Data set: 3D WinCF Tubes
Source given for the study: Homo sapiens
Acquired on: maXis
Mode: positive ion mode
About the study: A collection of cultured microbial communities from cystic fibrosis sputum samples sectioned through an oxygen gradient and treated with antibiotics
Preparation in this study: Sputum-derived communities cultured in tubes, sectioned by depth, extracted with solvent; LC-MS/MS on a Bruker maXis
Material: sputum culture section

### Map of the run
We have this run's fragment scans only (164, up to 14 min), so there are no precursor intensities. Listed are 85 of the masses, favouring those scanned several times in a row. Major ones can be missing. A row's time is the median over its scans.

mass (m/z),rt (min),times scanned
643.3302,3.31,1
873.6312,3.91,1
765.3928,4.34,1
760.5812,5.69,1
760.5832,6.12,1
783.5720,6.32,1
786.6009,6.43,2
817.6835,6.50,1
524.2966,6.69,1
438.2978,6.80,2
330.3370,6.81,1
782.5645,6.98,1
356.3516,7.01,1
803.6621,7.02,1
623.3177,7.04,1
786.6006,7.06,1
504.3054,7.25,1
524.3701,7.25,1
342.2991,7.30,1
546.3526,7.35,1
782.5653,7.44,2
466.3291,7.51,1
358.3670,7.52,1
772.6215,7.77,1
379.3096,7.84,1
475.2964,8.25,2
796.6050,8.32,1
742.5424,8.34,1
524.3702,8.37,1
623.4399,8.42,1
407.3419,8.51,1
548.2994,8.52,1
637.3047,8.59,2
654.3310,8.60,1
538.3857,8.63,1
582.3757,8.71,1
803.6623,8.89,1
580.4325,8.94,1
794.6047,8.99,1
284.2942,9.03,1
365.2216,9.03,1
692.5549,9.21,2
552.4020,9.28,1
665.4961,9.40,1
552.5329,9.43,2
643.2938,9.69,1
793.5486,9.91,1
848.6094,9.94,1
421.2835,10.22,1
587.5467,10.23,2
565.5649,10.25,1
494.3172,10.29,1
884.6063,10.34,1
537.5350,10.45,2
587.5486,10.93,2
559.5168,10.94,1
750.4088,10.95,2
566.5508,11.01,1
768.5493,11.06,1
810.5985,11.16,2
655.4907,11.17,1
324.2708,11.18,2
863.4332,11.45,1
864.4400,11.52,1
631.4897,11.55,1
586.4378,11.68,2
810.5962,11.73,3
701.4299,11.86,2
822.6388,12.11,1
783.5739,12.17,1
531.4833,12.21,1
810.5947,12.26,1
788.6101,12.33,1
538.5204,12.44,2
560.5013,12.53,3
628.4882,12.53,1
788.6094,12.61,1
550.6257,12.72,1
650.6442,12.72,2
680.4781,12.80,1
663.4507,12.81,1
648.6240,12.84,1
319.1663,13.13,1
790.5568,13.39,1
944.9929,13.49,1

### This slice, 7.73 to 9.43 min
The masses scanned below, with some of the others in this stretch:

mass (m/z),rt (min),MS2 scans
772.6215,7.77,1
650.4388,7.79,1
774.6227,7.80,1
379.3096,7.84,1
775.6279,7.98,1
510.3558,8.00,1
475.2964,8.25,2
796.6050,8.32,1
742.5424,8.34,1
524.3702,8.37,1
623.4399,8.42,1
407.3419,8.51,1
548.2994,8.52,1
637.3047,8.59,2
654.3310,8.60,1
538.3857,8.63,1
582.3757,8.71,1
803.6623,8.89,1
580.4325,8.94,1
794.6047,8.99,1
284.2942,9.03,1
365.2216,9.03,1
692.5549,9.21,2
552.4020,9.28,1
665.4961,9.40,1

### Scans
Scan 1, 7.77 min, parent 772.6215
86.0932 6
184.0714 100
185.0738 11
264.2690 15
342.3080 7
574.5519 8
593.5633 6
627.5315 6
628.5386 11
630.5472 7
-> Probably PC O-36:2, C44H86NO7P, as [M+H]+.
Assigned peaks:
- 264.2690 C18H34N+
- 574.5519 C38H72NO2+
- 593.5633 C42H73O+
- 627.5315 C41H71O4+
- 628.5386 C37H75NO4P+

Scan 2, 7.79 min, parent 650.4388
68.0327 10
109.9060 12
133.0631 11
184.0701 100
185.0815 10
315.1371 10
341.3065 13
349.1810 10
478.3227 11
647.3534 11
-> Ion formula probably C33H65NO9P+.

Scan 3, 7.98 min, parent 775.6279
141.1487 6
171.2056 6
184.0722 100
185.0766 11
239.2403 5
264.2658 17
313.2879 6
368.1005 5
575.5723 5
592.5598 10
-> Ion formula probably C43H88N2O7P+.
Assigned peaks:
- 264.2658 C18H34N+
- 313.2879 C23H37+
- 575.5723 C39H75O2+

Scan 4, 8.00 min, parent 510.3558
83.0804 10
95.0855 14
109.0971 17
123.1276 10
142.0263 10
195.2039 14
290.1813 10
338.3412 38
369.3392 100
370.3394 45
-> Ion formula C25H53NO7P+; adduct and structure open.

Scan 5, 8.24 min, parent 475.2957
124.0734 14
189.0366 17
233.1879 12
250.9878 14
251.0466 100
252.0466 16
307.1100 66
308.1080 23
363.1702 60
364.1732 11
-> Ion formula probably C28H44O4P+.
Assigned peaks:
- 233.1879 C16H25O+
- 307.1100 C16H20O4P+
- 363.1702 C20H28O4P+
Chance of each structure for C28H43O4P [M+H]+:
- CC(C)(C)CC(C)(C)c1ccc(OP(=O)(O)Oc2ccc(C(C)(C)CC(C)(C)C)cc2)cc1: 20%
- bis(4-tert-butylphenyl) 2-ethylhexyl phosphate, CCCCC(CC)COP(=O)(Oc1ccc(C(C)(C)C)cc1)Oc1ccc(C(C)(C)C)cc1: 14%
- bis(2,4-ditert-butylphenyl) hydrogen phosphate, CC(C)(C)c1ccc(OP(=O)(O)Oc2ccc(C(C)(C)C)cc2C(C)(C)C)c(C(C)(C)C)c1: 5%
- something else: 61%

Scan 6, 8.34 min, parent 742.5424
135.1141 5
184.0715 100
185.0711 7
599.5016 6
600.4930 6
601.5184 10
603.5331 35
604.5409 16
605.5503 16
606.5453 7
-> Ion formula probably C41H77NO8P+. Class: Glycerophospholipids.
Assigned peaks:
- 599.5016 C39H67O4+
- 601.5184 C39H69O4+
- 603.5331 C39H71O4+
- 605.5503 C39H73O4+
- 606.5453 C38H72NO4+

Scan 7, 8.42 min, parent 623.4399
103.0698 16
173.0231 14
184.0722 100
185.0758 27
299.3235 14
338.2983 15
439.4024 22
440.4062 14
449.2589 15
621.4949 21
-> A weak lead: PC 23:1, C31H60NO8P, [M+NH4]+.
Assigned peaks:
- 440.4062 C27H54NO3+

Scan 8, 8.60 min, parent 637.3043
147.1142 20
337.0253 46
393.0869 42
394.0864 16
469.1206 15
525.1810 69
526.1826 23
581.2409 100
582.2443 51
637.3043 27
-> Ion formula probably C33H51O8P2+.
Assigned peaks:
- 393.0869 C15H23O8P2+
- 525.1810 C25H35O8P2+
- 581.2409 C29H43O8P2+
- 637.3043 C33H51O8P2+ (precursor)
Chance of each structure for C33H50O8P2 [M+H]+:
- CC(C)(C)c1ccc(OP2(=O)OCC3(CO2)COP(=O)(Oc2ccc(C(C)(C)C)cc2C(C)(C)C)OC3)c(C(C)(C)C)c1: 47%
- something else: 53%

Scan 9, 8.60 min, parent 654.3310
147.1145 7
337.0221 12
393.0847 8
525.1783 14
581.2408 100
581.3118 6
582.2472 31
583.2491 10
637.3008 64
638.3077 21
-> Ion formula probably C33H54NO8P2+. The call may need more than this one scan.
Assigned peaks:
- 393.0847 C15H23O8P2+
- 525.1783 C25H35O8P2+
- 581.2408 C29H43O8P2+
- 581.3118 C31H51O6P2+
- 637.3008 C33H51O8P2+
Chance of each structure for C33H50O8P2 [M+NH4]+:
- CC(C)(C)c1ccc(OP2(=O)OCC3(CO2)COP(=O)(Oc2ccc(C(C)(C)C)cc2C(C)(C)C)OC3)c(C(C)(C)C)c1: 34%
- something else: 66%

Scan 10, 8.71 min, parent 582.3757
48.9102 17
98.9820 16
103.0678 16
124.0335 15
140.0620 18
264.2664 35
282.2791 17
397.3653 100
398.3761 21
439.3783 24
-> Ion formula probably C28H57NO9P+.
Assigned peaks:
- 264.2664 C18H34N+
- 282.2791 C18H36NO+
- 397.3653 C25H49O3+
- 439.3783 C27H51O4+

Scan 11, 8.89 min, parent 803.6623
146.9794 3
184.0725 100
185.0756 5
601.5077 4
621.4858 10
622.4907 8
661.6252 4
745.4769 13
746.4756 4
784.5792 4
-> Ion formula probably C45H92N2O7P+.
Assigned peaks:
- 621.4858 C34H70O7P+

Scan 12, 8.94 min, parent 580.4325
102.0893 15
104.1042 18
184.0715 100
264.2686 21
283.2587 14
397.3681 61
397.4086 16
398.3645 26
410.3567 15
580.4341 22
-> A weak lead: PC O-22:0, C30H62NO7P, [M+H]+.
Assigned peaks:
- 264.2686 C18H34N+
- 397.3681 C25H49O3+
- 398.3645 C24H48NO3+
- 580.4341 C30H63NO7P+ (precursor)

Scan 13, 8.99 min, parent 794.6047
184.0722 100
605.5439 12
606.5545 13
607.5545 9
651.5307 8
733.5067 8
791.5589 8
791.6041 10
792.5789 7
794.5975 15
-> Probably PC O-38:5, C46H84NO7P, as [M+H]+.

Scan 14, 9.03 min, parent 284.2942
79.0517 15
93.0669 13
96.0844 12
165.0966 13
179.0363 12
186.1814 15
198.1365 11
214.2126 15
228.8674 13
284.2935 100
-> Ion formula probably C18H38NO+.

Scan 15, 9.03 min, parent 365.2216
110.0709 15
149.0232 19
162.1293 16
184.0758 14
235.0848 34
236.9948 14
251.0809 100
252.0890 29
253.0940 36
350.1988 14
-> Ion formula probably C23H29N2O2+.
Assigned peaks:
- 235.0848 C15H11N2O+
- 251.0809 C15H11N2O2+
Chance of each structure for C23H28N2O2 [M+H]+:
- CC(C)CNc1ccc(N(C)CC(C)C)c2c1C(=O)c1ccccc1C2=O (in silico): 5%
- 1-(butylamino)-4-(3-methylbutylamino)anthracene-9,10-dione, CCCCNc1ccc(NCCC(C)C)c2c1C(=O)c1ccccc1C2=O: 5%
- 1-(2-ethylhexylamino)-4-(methylamino)anthracene-9,10-dione, CCCCC(CC)CNc1ccc(NC)c2c1C(=O)c1ccccc1C2=O: 4%
- CCCCNc1ccc(N(C)CCCC)c2c1C(=O)c1ccccc1C2=O (in silico): 4%
- something else: 82%

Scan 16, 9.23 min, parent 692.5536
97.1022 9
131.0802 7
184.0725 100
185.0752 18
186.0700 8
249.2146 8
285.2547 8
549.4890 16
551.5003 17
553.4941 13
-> A weak lead: PC O-30:0, C38H78NO7P, [M+H]+.
Assigned peaks:
- 97.1022 C7H13+
- 285.2547 C21H33+
- 549.4890 C35H65O4+
- 551.5003 C35H67O4+

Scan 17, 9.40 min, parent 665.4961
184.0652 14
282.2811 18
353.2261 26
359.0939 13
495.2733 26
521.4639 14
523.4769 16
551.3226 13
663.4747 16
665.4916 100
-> Ion formula probably C35H71NO8P+. What was isolated is the M+1 isotope of that ion.

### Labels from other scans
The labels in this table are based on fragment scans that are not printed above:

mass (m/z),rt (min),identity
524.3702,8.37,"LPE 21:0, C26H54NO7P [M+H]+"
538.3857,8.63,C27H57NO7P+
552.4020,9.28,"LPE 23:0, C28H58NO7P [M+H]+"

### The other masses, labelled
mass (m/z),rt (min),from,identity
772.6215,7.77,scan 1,"likely PC O-36:2, C44H86NO7P [M+H]+"
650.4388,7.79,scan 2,tentatively C33H65NO9P+
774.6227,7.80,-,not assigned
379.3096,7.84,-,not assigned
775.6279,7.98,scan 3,tentatively C43H88N2O7P+
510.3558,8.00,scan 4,probably C25H53NO7P+
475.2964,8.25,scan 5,tentatively C28H44O4P+
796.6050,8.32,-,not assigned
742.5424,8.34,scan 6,tentatively C41H77NO8P+
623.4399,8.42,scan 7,"tentatively PC 23:1, C31H60NO8P [M+NH4]+"
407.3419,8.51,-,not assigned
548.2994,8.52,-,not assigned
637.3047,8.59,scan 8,tentatively C33H51O8P2+
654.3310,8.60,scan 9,tentatively C33H54NO8P2+
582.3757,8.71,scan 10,tentatively C28H57NO9P+
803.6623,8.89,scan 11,tentatively C45H92N2O7P+
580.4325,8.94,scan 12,"tentatively PC O-22:0, C30H62NO7P [M+H]+"
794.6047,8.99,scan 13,"likely PC O-38:5, C46H84NO7P [M+H]+"
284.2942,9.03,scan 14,tentatively C18H38NO+
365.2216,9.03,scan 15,tentatively C23H29N2O2+
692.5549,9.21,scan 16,"tentatively PC O-30:0, C38H78NO7P [M+H]+"
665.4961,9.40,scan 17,perhaps an isotope peak of C35H71NO8P+